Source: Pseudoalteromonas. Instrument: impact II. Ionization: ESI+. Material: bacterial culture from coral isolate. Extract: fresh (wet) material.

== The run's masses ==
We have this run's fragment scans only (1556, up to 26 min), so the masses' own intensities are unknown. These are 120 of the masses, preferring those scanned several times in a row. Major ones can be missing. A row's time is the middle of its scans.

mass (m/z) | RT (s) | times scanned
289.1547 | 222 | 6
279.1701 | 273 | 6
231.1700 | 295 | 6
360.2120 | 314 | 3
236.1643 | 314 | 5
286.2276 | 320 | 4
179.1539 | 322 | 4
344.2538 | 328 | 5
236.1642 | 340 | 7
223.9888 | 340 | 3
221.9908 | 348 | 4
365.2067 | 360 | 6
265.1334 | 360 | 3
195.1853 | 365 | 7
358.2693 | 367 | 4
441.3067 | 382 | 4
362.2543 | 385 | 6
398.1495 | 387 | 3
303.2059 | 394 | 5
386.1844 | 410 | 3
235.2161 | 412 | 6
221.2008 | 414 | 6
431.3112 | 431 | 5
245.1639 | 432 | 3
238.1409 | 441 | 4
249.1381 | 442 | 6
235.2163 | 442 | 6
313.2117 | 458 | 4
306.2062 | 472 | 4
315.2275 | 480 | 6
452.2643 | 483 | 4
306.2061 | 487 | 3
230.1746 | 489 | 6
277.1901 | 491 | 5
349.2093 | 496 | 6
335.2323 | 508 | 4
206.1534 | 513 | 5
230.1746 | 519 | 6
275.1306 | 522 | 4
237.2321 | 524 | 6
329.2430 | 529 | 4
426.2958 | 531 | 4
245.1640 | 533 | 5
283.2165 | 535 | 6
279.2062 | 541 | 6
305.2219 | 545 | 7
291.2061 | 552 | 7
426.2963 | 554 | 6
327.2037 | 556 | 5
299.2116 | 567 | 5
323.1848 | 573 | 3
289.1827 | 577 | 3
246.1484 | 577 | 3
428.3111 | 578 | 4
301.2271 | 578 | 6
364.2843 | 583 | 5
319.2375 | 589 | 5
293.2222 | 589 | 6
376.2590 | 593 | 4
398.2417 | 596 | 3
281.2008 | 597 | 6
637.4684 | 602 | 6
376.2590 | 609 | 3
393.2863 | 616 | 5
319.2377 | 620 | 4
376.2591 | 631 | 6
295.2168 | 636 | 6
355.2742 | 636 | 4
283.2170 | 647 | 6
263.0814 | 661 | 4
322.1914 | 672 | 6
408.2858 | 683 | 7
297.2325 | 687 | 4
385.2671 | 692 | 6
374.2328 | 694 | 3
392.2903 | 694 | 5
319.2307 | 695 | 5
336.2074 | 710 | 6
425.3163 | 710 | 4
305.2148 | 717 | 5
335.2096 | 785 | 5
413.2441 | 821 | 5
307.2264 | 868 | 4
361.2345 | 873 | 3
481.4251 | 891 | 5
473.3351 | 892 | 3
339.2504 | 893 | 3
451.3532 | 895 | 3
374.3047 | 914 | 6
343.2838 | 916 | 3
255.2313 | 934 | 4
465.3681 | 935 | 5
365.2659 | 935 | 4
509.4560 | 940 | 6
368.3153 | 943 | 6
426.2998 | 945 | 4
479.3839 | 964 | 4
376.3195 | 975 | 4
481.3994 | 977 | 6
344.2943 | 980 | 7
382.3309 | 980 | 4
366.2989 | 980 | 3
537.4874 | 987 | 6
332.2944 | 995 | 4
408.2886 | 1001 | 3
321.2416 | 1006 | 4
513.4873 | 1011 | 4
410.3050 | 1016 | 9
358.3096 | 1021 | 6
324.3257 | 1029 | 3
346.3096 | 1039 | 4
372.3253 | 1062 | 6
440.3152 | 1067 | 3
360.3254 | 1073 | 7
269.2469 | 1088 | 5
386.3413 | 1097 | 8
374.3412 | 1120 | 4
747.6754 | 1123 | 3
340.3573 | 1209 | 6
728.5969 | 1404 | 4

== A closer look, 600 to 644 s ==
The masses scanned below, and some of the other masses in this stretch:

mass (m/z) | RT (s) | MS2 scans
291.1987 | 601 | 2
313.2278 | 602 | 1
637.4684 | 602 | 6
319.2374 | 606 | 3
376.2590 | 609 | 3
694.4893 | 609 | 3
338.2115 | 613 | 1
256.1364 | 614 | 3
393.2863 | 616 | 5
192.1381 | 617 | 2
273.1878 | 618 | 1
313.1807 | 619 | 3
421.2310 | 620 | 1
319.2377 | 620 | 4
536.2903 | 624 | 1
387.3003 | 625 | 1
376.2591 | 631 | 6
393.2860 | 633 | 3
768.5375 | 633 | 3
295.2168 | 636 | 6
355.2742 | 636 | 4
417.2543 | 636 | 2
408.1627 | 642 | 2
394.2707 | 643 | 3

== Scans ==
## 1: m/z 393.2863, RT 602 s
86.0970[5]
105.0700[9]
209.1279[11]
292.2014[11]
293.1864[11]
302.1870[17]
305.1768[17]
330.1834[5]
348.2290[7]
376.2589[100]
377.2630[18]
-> [M+NH4]+ of C21H33N3O3; best candidate, uncertain: CC(C)(C)C(=O)Nc1cc(NC(=O)C(C)(C)C)cc(NC(=O)C(C)(C)C)c1. Likely class: Benzene and substituted derivatives.
Peak assignments:
86.0970 C5H12N+
105.0700 C8H9+
209.1279 C11H17N2O2+
292.2014 C16H26N3O2+
293.1864 C16H25N2O3+
302.1870 C19H26O3+•
348.2290 C19H30N3O3+ (C2H7N lost)
376.2589 C21H34N3O3+ (NH3 lost)
Candidates for C21H33N3O3 [M+NH4]+, with the chance of each:
CC(C)(C)C(=O)Nc1cc(NC(=O)C(C)(C)C)cc(NC(=O)C(C)(C)C)c1: 64%
N-[3,5-bis(2-methylbutanoylamino)phenyl]-2-methylbutanamide, CCC(C)C(=O)Nc1cc(NC(=O)C(C)CC)cc(NC(=O)C(C)CC)c1: 5%
other: 31%

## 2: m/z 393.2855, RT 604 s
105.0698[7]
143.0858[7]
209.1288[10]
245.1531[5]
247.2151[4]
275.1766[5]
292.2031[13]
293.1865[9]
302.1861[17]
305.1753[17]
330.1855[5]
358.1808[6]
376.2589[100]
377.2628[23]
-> [M+NH4]+ of C21H33N3O3; best candidate, uncertain: CC(C)(C)C(=O)Nc1cc(NC(=O)C(C)(C)C)cc(NC(=O)C(C)(C)C)c1. Likely class: Benzene and substituted derivatives.
Peak assignments:
105.0698 C8H9+
143.0858 C11H11+
209.1288 C11H17N2O2+
245.1531 C16H21O2+
292.2031 C18H28O3+•
293.1865 C16H25N2O3+
302.1861 C19H26O3+•
376.2589 C21H34N3O3+ (NH3 lost)
Candidates for C21H33N3O3 [M+NH4]+, with the chance of each:
CC(C)(C)C(=O)Nc1cc(NC(=O)C(C)(C)C)cc(NC(=O)C(C)(C)C)c1: 64%
N-[3,5-bis(2-methylbutanoylamino)phenyl]-2-methylbutanamide, CCC(C)C(=O)Nc1cc(NC(=O)C(C)CC)cc(NC(=O)C(C)CC)c1: 5%
other: 31%

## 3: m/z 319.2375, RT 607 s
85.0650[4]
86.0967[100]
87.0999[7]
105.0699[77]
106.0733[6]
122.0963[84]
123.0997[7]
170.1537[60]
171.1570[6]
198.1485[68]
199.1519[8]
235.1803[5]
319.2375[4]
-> Composition C19H31N2O2+; not identified further.
Peak assignments:
86.0967 C5H12N+
105.0699 C8H9+
122.0963 C8H12N+
170.1537 C10H20NO+
198.1485 C11H20NO2+
235.1803 C14H23N2O+ (C5H8O lost)
319.2375 C19H31N2O2+ precursor

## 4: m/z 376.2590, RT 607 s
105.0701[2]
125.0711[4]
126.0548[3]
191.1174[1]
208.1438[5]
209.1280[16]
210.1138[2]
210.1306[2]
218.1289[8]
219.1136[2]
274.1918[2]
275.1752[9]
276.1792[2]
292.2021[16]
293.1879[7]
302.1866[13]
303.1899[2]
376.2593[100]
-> Likely CC(C)(C)C(=O)Nc1cc(NC(=O)C(C)(C)C)cc(NC(=O)C(C)(C)C)c1 (C21H33N3O3, [M+H]+). Likely class: Benzene and substituted derivatives.
Peak assignments:
105.0701 C8H9+
125.0711 C6H9N2O+
126.0548 C6H8NO2+
191.1174 C11H15N2O+
208.1438 C11H18N3O+
209.1280 C11H17N2O2+
218.1289 C12H16N3O+
274.1918 C16H24N3O+
275.1752 C16H23N2O2+ (*c1cc(NC(=O)C(C)(C)C)cc(NC(=O)C(C)(C)C)c1)
292.2021 C16H26N3O2+ (*Nc1cc(NC(=O)C(C)(C)C)cc(NC(=O)C(C)(C)C)c1)
293.1879 C19H23N3+•
302.1866 C17H24N3O2+ (C4H10O lost)
376.2593 C21H34N3O3+ precursor
Candidates for C21H33N3O3 [M+H]+, with the chance of each:
CC(C)(C)C(=O)Nc1cc(NC(=O)C(C)(C)C)cc(NC(=O)C(C)(C)C)c1: 71%
other: 29%

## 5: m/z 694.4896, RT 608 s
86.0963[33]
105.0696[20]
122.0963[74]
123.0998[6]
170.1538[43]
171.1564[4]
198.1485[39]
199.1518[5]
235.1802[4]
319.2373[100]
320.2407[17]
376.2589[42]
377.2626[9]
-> Small ions: 170.1538 C10H20NO+, 122.0963 C8H12N+, 105.0696 C8H9+, 86.0963 C5H12N+. Often a marker: 86.0963 (leucine or isoleucine immonium); isomers are possible.

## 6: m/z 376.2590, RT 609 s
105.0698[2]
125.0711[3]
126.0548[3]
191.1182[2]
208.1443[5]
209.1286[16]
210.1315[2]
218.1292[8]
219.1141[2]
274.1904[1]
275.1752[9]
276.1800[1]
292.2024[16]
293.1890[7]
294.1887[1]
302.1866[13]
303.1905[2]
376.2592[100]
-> Likely CC(C)(C)C(=O)Nc1cc(NC(=O)C(C)(C)C)cc(NC(=O)C(C)(C)C)c1 (C21H33N3O3, [M+H]+). Likely class: Benzene and substituted derivatives.
Peak assignments:
105.0698 C8H9+
125.0711 C6H9N2O+
126.0548 C6H8NO2+
191.1182 C11H15N2O+
208.1443 C11H18N3O+
209.1286 C11H17N2O2+
218.1292 C12H16N3O+
274.1904 C16H24N3O+
275.1752 C16H23N2O2+ (*c1cc(NC(=O)C(C)(C)C)cc(NC(=O)C(C)(C)C)c1)
292.2024 C16H26N3O2+ (*Nc1cc(NC(=O)C(C)(C)C)cc(NC(=O)C(C)(C)C)c1)
302.1866 C17H24N3O2+ (C4H10O lost)
376.2592 C21H34N3O3+ precursor
Candidates for C21H33N3O3 [M+H]+, with the chance of each:
CC(C)(C)C(=O)Nc1cc(NC(=O)C(C)(C)C)cc(NC(=O)C(C)(C)C)c1: 71%
other: 29%

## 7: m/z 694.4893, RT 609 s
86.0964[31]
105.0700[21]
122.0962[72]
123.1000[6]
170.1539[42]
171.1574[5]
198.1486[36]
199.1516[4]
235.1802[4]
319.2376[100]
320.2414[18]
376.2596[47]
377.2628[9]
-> Small ions: 170.1539 C10H20NO+, 122.0962 C8H12N+, 105.0700 C8H9+, 86.0964 C5H12N+. Often a marker: 86.0964 (leucine or isoleucine immonium); isomers are possible.

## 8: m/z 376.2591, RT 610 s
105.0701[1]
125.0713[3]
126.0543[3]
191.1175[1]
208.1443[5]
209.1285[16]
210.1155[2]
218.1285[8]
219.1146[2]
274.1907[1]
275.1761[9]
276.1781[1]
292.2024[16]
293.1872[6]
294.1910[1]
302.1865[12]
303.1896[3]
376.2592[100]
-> Likely CC(C)(C)C(=O)Nc1cc(NC(=O)C(C)(C)C)cc(NC(=O)C(C)(C)C)c1 (C21H33N3O3, [M+H]+). Likely class: Benzene and substituted derivatives.
Peak assignments:
105.0701 C8H9+
125.0713 C6H9N2O+
126.0543 C6H8NO2+
191.1175 C11H15N2O+
208.1443 C11H18N3O+
209.1285 C11H17N2O2+
218.1285 C12H16N3O+
274.1907 C16H24N3O+
275.1761 C16H23N2O2+ (*c1cc(NC(=O)C(C)(C)C)cc(NC(=O)C(C)(C)C)c1)
292.2024 C16H26N3O2+ (*Nc1cc(NC(=O)C(C)(C)C)cc(NC(=O)C(C)(C)C)c1)
293.1872 C19H23N3+•
302.1865 C17H24N3O2+ (C4H10O lost)
376.2592 C21H34N3O3+ precursor
Candidates for C21H33N3O3 [M+H]+, with the chance of each:
CC(C)(C)C(=O)Nc1cc(NC(=O)C(C)(C)C)cc(NC(=O)C(C)(C)C)c1: 71%
other: 29%

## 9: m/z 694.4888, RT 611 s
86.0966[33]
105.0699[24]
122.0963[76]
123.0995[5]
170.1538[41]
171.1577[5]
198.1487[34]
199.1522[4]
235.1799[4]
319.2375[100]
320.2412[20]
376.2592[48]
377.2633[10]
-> Small ions: 170.1538 C10H20NO+, 122.0963 C8H12N+, 105.0699 C8H9+, 86.0966 C5H12N+. Often a marker: 86.0966 (leucine or isoleucine immonium); isomers are possible.

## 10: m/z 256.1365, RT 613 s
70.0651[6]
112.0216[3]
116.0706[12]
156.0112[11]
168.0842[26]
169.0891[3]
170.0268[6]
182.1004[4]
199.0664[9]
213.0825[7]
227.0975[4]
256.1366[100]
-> Likely formula C13H21NO2S ([M+H]+, ion C13H22NO2S+).
Peak assignments:
70.0651 C4H8N+
112.0216 C5H6NS+
116.0706 C5H10NO2+
156.0112 C6H6NO2S+
168.0842 C9H14NS+ (C4H8O2 lost)
170.0268 C7H8NO2S+ (C6H14 lost)
182.1004 C10H16NS+ (C3H6O2 lost)
199.0664 C9H13NO2S+•
213.0825 C10H15NO2S+•
227.0975 C11H17NO2S+•
256.1366 C13H22NO2S+ precursor
Candidates for C13H21NO2S [M+H]+, with the chance of each:
5-(dibutylamino)thiophene-2-carboxylic acid, CCCCN(CCCC)c1ccc(C(=O)O)s1: 18%
4-(dibutylamino)thiophene-2-carboxylic acid, CCCCN(CCCC)c1csc(C(=O)O)c1: 13%
other: 69%

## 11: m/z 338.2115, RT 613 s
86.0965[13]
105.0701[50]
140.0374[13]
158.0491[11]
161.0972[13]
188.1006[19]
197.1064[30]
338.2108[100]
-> Small ions: 105.0701 C8H9+, 86.0965 C5H12N+. Often a marker: 86.0965 (leucine or isoleucine immonium); isomers are possible.

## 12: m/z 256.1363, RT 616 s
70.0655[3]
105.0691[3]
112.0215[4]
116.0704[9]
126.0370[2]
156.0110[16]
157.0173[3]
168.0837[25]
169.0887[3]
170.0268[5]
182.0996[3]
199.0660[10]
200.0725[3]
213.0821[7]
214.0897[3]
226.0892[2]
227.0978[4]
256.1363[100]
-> Likely formula C13H21NO2S ([M+H]+, ion C13H22NO2S+).
Peak assignments:
70.0655 C4H8N+
105.0691 C8H9+
112.0215 C5H6NS+
116.0704 C5H10NO2+
126.0370 C6H8NS+
156.0110 C6H6NO2S+
168.0837 C9H14NS+ (C4H8O2 lost)
170.0268 C7H8NO2S+ (C6H14 lost)
182.0996 C10H16NS+ (C3H6O2 lost)
199.0660 C9H13NO2S+•
213.0821 C10H15NO2S+•
214.0897 C10H16NO2S+ (C3H6 lost)
226.0892 C11H16NO2S+ (C2H6 lost)
227.0978 C11H17NO2S+•
256.1363 C13H22NO2S+ precursor
Candidates for C13H21NO2S [M+H]+, with the chance of each:
5-(dibutylamino)thiophene-2-carboxylic acid, CCCCN(CCCC)c1ccc(C(=O)O)s1: 18%
4-(dibutylamino)thiophene-2-carboxylic acid, CCCCN(CCCC)c1csc(C(=O)O)c1: 13%
other: 69%

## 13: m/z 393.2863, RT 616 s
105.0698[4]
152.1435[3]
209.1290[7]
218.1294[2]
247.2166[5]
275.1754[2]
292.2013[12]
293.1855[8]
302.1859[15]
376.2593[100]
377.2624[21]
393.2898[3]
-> [M+NH4]+ of C21H33N3O3; best candidate, uncertain: CC(C)(C)C(=O)Nc1cc(NC(=O)C(C)(C)C)cc(NC(=O)C(C)(C)C)c1. Likely class: Benzene and substituted derivatives.
Peak assignments:
209.1290 C11H17N2O2+
247.2166 C16H27N2+
292.2013 C16H26N3O2+
293.1855 C16H25N2O3+
302.1859 C19H26O3+•
376.2593 C21H34N3O3+ (NH3 lost)
393.2898 C21H37N4O3+ precursor
Candidates for C21H33N3O3 [M+NH4]+, with the chance of each:
CC(C)(C)C(=O)Nc1cc(NC(=O)C(C)(C)C)cc(NC(=O)C(C)(C)C)c1: 67%
N-[3,5-bis(2-methylbutanoylamino)phenyl]-2-methylbutanamide, CCC(C)C(=O)Nc1cc(NC(=O)C(C)CC)cc(NC(=O)C(C)CC)c1: 5%
other: 28%

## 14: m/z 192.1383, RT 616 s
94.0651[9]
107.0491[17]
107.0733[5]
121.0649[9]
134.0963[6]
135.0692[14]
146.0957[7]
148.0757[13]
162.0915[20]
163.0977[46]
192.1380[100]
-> Likely formula C12H17NO ([M+H]+, ion C12H18NO+).
Peak assignments:
94.0651 C6H8N+ (C6H10O lost)
107.0491 C7H7O+ (C5H11N lost)
107.0733 C7H9N+•
121.0649 C8H9O+ (C4H9N lost)
134.0963 C9H12N+ (C3H6O lost)
146.0957 C10H12N+ (C2H6O lost)
148.0757 C9H10NO+ (C3H8 lost)
162.0915 C10H12NO+ (C2H6 lost)
192.1380 C12H18NO+ precursor
Candidates for C12H17NO [M+H]+, with the chance of each:
4-(diethylamino)-2-methylbenzaldehyde, CCN(CC)c1ccc(C=O)c(C)c1: 18%
other: 82%

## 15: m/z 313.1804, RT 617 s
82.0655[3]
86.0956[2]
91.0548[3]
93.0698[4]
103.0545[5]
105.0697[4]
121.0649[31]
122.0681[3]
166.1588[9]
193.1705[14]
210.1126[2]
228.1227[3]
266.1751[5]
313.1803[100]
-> Ion formula probably C15H30NaO3S+. This ion alone may not settle the call.
Peak assignments:
91.0548 C7H7+
93.0698 C7H9+
103.0545 C8H7+
105.0697 C8H9+
121.0649 C8H9O+
313.1803 C15H30NaO3S+ precursor

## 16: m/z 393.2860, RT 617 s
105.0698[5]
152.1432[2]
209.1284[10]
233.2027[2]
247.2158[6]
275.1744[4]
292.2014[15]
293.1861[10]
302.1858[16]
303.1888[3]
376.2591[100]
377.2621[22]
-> [M+NH4]+ of C21H33N3O3; best candidate, uncertain: CC(C)(C)C(=O)Nc1cc(NC(=O)C(C)(C)C)cc(NC(=O)C(C)(C)C)c1. Likely class: Benzene and substituted derivatives.
Peak assignments:
105.0698 C8H9+
209.1284 C11H17N2O2+
247.2158 C16H27N2+
275.1744 C16H23N2O2+
292.2014 C16H26N3O2+
293.1861 C16H25N2O3+
376.2591 C21H34N3O3+ (NH3 lost)
Candidates for C21H33N3O3 [M+NH4]+, with the chance of each:
CC(C)(C)C(=O)Nc1cc(NC(=O)C(C)(C)C)cc(NC(=O)C(C)(C)C)c1: 67%
N-[3,5-bis(2-methylbutanoylamino)phenyl]-2-methylbutanamide, CCC(C)C(=O)Nc1cc(NC(=O)C(C)CC)cc(NC(=O)C(C)CC)c1: 5%
other: 28%

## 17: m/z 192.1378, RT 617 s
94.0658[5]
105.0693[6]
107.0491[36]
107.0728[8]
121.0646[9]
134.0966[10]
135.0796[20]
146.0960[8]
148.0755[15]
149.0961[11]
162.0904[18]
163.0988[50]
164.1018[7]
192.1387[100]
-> Likely formula C12H17NO ([M+H]+, ion C12H18NO+).
Peak assignments:
94.0658 C6H8N+ (C6H10O lost)
105.0693 C8H9+ (C4H9NO lost)
107.0491 C7H7O+ (C5H11N lost)
107.0728 C7H9N+•
121.0646 C8H9O+ (C4H9N lost)
134.0966 C9H12N+ (C3H6O lost)
135.0796 C9H11O+ (C3H7N lost)
146.0960 C10H12N+ (C2H6O lost)
148.0755 C9H10NO+ (C3H8 lost)
149.0961 C10H13O+ (C2H5N lost)
162.0904 C10H12NO+ (C2H6 lost)
163.0988 C10H13NO+•
192.1387 C12H18NO+ precursor
Candidates for C12H17NO [M+H]+, with the chance of each:
4-(diethylamino)-2-methylbenzaldehyde, CCN(CC)c1ccc(C=O)c(C)c1: 17%
other: 83%

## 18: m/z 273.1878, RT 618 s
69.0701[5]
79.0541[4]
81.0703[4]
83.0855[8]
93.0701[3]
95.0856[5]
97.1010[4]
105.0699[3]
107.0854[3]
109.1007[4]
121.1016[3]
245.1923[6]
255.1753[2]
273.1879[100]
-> Ion formula probably C15H29O2S+. This ion alone may not settle the call.
Peak assignments:
69.0701 C5H9+
79.0541 C6H7+
81.0703 C6H9+
83.0855 C6H11+
93.0701 C7H9+
95.0856 C7H11+
97.1010 C7H13+
105.0699 C8H9+
107.0854 C8H11+
109.1007 C8H13+
121.1016 C9H13+
245.1923 C14H29OS+ (CO lost)
273.1879 C15H29O2S+ precursor

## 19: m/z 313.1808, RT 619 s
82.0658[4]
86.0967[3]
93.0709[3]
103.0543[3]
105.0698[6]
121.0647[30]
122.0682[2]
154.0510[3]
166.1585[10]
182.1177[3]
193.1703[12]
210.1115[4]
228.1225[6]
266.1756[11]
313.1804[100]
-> Small ions: 121.0647 C8H9O+, 105.0698 C8H9+, 103.0543 C8H7+, 86.0967 C5H12N+.

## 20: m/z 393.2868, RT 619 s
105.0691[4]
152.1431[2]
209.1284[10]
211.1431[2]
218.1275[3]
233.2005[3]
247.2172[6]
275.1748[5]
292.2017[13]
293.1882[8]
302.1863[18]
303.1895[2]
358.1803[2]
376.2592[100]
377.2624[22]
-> [M+NH4]+ of C21H33N3O3; best candidate, uncertain: CC(C)(C)C(=O)Nc1cc(NC(=O)C(C)(C)C)cc(NC(=O)C(C)(C)C)c1. Likely class: Benzene and substituted derivatives.
Peak assignments:
209.1284 C11H17N2O2+
247.2172 C16H27N2+
275.1748 C16H23N2O2+
292.2017 C16H26N3O2+
302.1863 C19H26O3+•
376.2592 C21H34N3O3+ (NH3 lost)
Candidates for C21H33N3O3 [M+NH4]+, with the chance of each:
CC(C)(C)C(=O)Nc1cc(NC(=O)C(C)(C)C)cc(NC(=O)C(C)(C)C)c1: 66%
N-[3,5-bis(2-methylbutanoylamino)phenyl]-2-methylbutanamide, CCC(C)C(=O)Nc1cc(NC(=O)C(C)CC)cc(NC(=O)C(C)CC)c1: 5%
other: 29%

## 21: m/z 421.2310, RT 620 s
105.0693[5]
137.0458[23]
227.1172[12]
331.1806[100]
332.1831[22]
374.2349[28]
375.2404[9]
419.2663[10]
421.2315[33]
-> Small ions: 137.0458 C5H5N4O+, 105.0693 C8H9+.

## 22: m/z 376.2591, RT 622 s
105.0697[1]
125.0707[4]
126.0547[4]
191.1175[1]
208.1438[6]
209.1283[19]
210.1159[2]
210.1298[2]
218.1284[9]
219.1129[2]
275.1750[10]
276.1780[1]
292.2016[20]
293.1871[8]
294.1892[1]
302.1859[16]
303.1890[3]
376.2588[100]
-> Composition C21H34N3O3+; not identified further. Likely class: Benzene and substituted derivatives.
Peak assignments:
105.0697 C8H9+
125.0707 C6H9N2O+
126.0547 C6H8NO2+
191.1175 C11H15N2O+
208.1438 C11H18N3O+
209.1283 C11H17N2O2+
218.1284 C12H16N3O+
219.1129 C12H15N2O2+
275.1750 C16H23N2O2+
292.2016 C16H26N3O2+ (C5H8O lost)
293.1871 C19H23N3+•
302.1859 C17H24N3O2+ (C4H10O lost)
376.2588 C21H34N3O3+ precursor

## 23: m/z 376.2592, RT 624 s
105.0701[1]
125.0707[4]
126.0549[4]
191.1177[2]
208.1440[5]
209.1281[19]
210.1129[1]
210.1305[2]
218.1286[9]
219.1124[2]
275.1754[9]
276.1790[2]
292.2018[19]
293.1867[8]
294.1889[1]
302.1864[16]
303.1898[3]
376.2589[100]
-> Likely CC(C)(C)C(=O)Nc1cc(NC(=O)C(C)(C)C)cc(NC(=O)C(C)(C)C)c1 (C21H33N3O3, [M+H]+). Likely class: Benzene and substituted derivatives.
Peak assignments:
105.0701 C8H9+
125.0707 C6H9N2O+
126.0549 C6H8NO2+
191.1177 C11H15N2O+
208.1440 C11H18N3O+
209.1281 C11H17N2O2+
210.1129 C11H16NO3+
218.1286 C12H16N3O+
219.1124 C12H15N2O2+
275.1754 C16H23N2O2+ (*c1cc(NC(=O)C(C)(C)C)cc(NC(=O)C(C)(C)C)c1)
292.2018 C16H26N3O2+ (*Nc1cc(NC(=O)C(C)(C)C)cc(NC(=O)C(C)(C)C)c1)
293.1867 C16H25N2O3+ (C5H9N lost)
302.1864 C17H24N3O2+ (C4H10O lost)
376.2589 C21H34N3O3+ precursor
Candidates for C21H33N3O3 [M+H]+, with the chance of each:
CC(C)(C)C(=O)Nc1cc(NC(=O)C(C)(C)C)cc(NC(=O)C(C)(C)C)c1: 71%
other: 29%

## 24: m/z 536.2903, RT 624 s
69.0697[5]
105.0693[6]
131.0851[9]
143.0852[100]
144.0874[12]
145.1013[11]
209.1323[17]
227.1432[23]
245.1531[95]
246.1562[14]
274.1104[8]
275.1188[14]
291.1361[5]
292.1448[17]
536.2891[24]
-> Small ions: 145.1013 C11H13+, 143.0852 C11H11+, 131.0851 C10H11+, 105.0693 C8H9+, 69.0697 C5H9+.

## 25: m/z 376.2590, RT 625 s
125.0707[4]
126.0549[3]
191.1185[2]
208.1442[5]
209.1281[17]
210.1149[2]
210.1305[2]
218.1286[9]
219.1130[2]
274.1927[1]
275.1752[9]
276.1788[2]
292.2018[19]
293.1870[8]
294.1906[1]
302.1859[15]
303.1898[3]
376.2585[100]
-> Likely CC(C)(C)C(=O)Nc1cc(NC(=O)C(C)(C)C)cc(NC(=O)C(C)(C)C)c1 (C21H33N3O3, [M+H]+). Likely class: Benzene and substituted derivatives.
Peak assignments:
125.0707 C6H9N2O+
126.0549 C6H8NO2+
191.1185 C11H15N2O+
208.1442 C11H18N3O+
209.1281 C11H17N2O2+
218.1286 C12H16N3O+
219.1130 C12H15N2O2+
275.1752 C16H23N2O2+ (*c1cc(NC(=O)C(C)(C)C)cc(NC(=O)C(C)(C)C)c1)
292.2018 C16H26N3O2+ (*Nc1cc(NC(=O)C(C)(C)C)cc(NC(=O)C(C)(C)C)c1)
293.1870 C19H23N3+•
302.1859 C17H24N3O2+ (C4H10O lost)
376.2585 C21H34N3O3+ precursor
Candidates for C21H33N3O3 [M+H]+, with the chance of each:
CC(C)(C)C(=O)Nc1cc(NC(=O)C(C)(C)C)cc(NC(=O)C(C)(C)C)c1: 71%
other: 29%

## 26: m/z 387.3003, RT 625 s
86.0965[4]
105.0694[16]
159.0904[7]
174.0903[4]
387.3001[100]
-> Ion formula probably C24H39N2O2+.
Peak assignments:
86.0965 C5H12N+
105.0694 C8H9+
174.0903 C11H12NO+
387.3001 C24H39N2O2+ precursor

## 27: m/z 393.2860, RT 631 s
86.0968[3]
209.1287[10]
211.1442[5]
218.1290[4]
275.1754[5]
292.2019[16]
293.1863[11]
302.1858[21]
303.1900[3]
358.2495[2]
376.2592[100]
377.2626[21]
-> Comes out with scan 23, and the two masses fit one molecule, C21H33N3O3, as [M+H]+ there and [M+NH4]+ here. So this ion is probably C21H37N4O3+.
Peak assignments:
209.1287 C11H17N2O2+
211.1442 C11H19N2O2+
275.1754 C16H23N2O2+
292.2019 C16H26N3O2+
293.1863 C16H25N2O3+
376.2592 C21H34N3O3+ (NH3 lost)

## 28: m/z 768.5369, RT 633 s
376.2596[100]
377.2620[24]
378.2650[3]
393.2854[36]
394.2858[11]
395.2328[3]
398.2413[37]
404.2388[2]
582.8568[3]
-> Comes out with scan 23, and the two masses fit one molecule, C21H33N3O3, as [M+H]+ there and [2M+NH4]+ here. [2M+NH4]+ of C21H33N3O3; best candidate, uncertain: CC(C)(C)C(=O)Nc1cc(NC(=O)C(C)(C)C)cc(NC(=O)C(C)(C)C)c1. Likely class: Benzene and substituted derivatives. This ion alone may not settle the call.
Peak assignments:
376.2596 C21H34N3O3+
393.2854 C21H37N4O3+

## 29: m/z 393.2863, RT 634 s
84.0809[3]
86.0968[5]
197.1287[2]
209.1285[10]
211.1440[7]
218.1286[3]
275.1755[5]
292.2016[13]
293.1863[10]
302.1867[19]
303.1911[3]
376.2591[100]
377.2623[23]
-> Comes out with scan 23, and together they fit one molecule, C21H33N3O3, as [M+H]+ there and [M+NH4]+ here. [M+NH4]+ of C21H33N3O3; best candidate, uncertain: CC(C)(C)C(=O)Nc1cc(NC(=O)C(C)(C)C)cc(NC(=O)C(C)(C)C)c1. Likely class: Benzene and substituted derivatives.
Peak assignments:
86.0968 C5H12N+
209.1285 C11H17N2O2+
211.1440 C11H19N2O2+
275.1755 C16H23N2O2+
292.2016 C16H26N3O2+
293.1863 C16H25N2O3+
302.1867 C19H26O3+•
376.2591 C21H34N3O3+ (NH3 lost)
Candidates for C21H33N3O3 [M+NH4]+, with the chance of each:
CC(C)(C)C(=O)Nc1cc(NC(=O)C(C)(C)C)cc(NC(=O)C(C)(C)C)c1: 66%
N-[3,5-bis(2-methylbutanoylamino)phenyl]-2-methylbutanamide, CCC(C)C(=O)Nc1cc(NC(=O)C(C)CC)cc(NC(=O)C(C)CC)c1: 5%
other: 29%

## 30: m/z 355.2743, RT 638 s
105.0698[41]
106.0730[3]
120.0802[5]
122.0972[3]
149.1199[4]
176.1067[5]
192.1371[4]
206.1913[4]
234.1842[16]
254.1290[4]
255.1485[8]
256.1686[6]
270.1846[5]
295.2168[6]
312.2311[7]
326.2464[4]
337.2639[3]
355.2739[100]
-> Likely formula C23H34N2O ([M+H]+, ion C23H35N2O+).
Peak assignments:
105.0698 C8H9+
120.0802 C8H10N+
122.0972 C8H12N+
176.1067 C11H14NO+
192.1371 C12H18NO+
234.1842 C15H24NO+
255.1485 C16H19N2O+
256.1686 C17H22NO+ (C6H13N lost)
270.1846 C18H24NO+ (C5H11N lost)
295.2168 C20H27N2+ (C3H8O lost)
312.2311 C21H30NO+ (C2H5N lost)
326.2464 C22H32NO+ (CH3N lost)
337.2639 C23H33N2+ (H2O lost)
355.2739 C23H35N2O+ precursor

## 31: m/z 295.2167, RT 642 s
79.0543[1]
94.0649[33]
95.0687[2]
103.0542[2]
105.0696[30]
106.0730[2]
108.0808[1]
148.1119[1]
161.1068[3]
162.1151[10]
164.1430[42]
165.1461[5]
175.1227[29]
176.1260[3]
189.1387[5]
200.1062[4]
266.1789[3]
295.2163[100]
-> Composition C20H27N2+; not identified further.
Peak assignments:
94.0649 C6H8N+
103.0542 C8H7+
105.0696 C8H9+
161.1068 C10H13N2+
162.1151 C10H14N2+•
164.1430 C11H18N+
175.1227 C11H15N2+
189.1387 C12H17N2+
295.2163 C20H27N2+ precursor

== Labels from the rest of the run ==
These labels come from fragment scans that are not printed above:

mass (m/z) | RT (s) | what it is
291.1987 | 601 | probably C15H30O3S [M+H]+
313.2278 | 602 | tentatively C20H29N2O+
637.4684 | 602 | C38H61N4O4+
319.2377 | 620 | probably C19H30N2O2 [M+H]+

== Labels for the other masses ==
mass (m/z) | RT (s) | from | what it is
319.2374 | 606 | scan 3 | C19H31N2O2+
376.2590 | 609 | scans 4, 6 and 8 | likely CC(C)(C)C(=O)Nc1cc(NC(=O)C(C)(C)C)cc(NC(=O)C(C)(C)C)c1, C21H33N3O3 [M+H]+, usually a lab contaminant
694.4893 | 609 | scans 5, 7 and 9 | unknown
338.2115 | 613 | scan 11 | unknown
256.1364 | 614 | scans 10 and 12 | probably C13H21NO2S [M+H]+
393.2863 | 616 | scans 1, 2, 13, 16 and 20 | tentatively CC(C)(C)C(=O)Nc1cc(NC(=O)C(C)(C)C)cc(NC(=O)C(C)(C)C)c1, C21H33N3O3 [M+NH4]+, usually a lab contaminant
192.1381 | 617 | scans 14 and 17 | probably C12H17NO [M+H]+
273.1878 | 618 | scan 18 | tentatively C15H29O2S+
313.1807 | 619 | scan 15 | tentatively C15H30NaO3S+
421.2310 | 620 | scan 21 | unknown
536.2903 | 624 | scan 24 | unknown
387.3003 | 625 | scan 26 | tentatively C24H39N2O2+
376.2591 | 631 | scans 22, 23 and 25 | likely CC(C)(C)C(=O)Nc1cc(NC(=O)C(C)(C)C)cc(NC(=O)C(C)(C)C)c1, C21H33N3O3 [M+H]+, usually a lab contaminant
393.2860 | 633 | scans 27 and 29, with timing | probably [M+NH4]+ of the molecule that gives 376.2591 (C21H33N3O3), usually a lab contaminant
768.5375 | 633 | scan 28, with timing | probably [2M+NH4]+ of the molecule that gives 376.2591 (C21H33N3O3), usually a lab contaminant
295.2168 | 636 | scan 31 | C20H27N2+
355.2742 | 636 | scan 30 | probably C23H34N2O [M+H]+
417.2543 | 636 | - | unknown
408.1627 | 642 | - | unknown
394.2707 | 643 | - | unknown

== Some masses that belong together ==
- At 631 s, 3 masses probably come from one molecule, likely CC(C)(C)C(=O)Nc1cc(NC(=O)C(C)(C)C)cc(NC(=O)C(C)(C)C)c1 (C21H33N3O3), usually a lab contaminant: 376.2591 [M+H]+, 393.2860 [M+NH4]+ and 768.5375 [2M+NH4]+.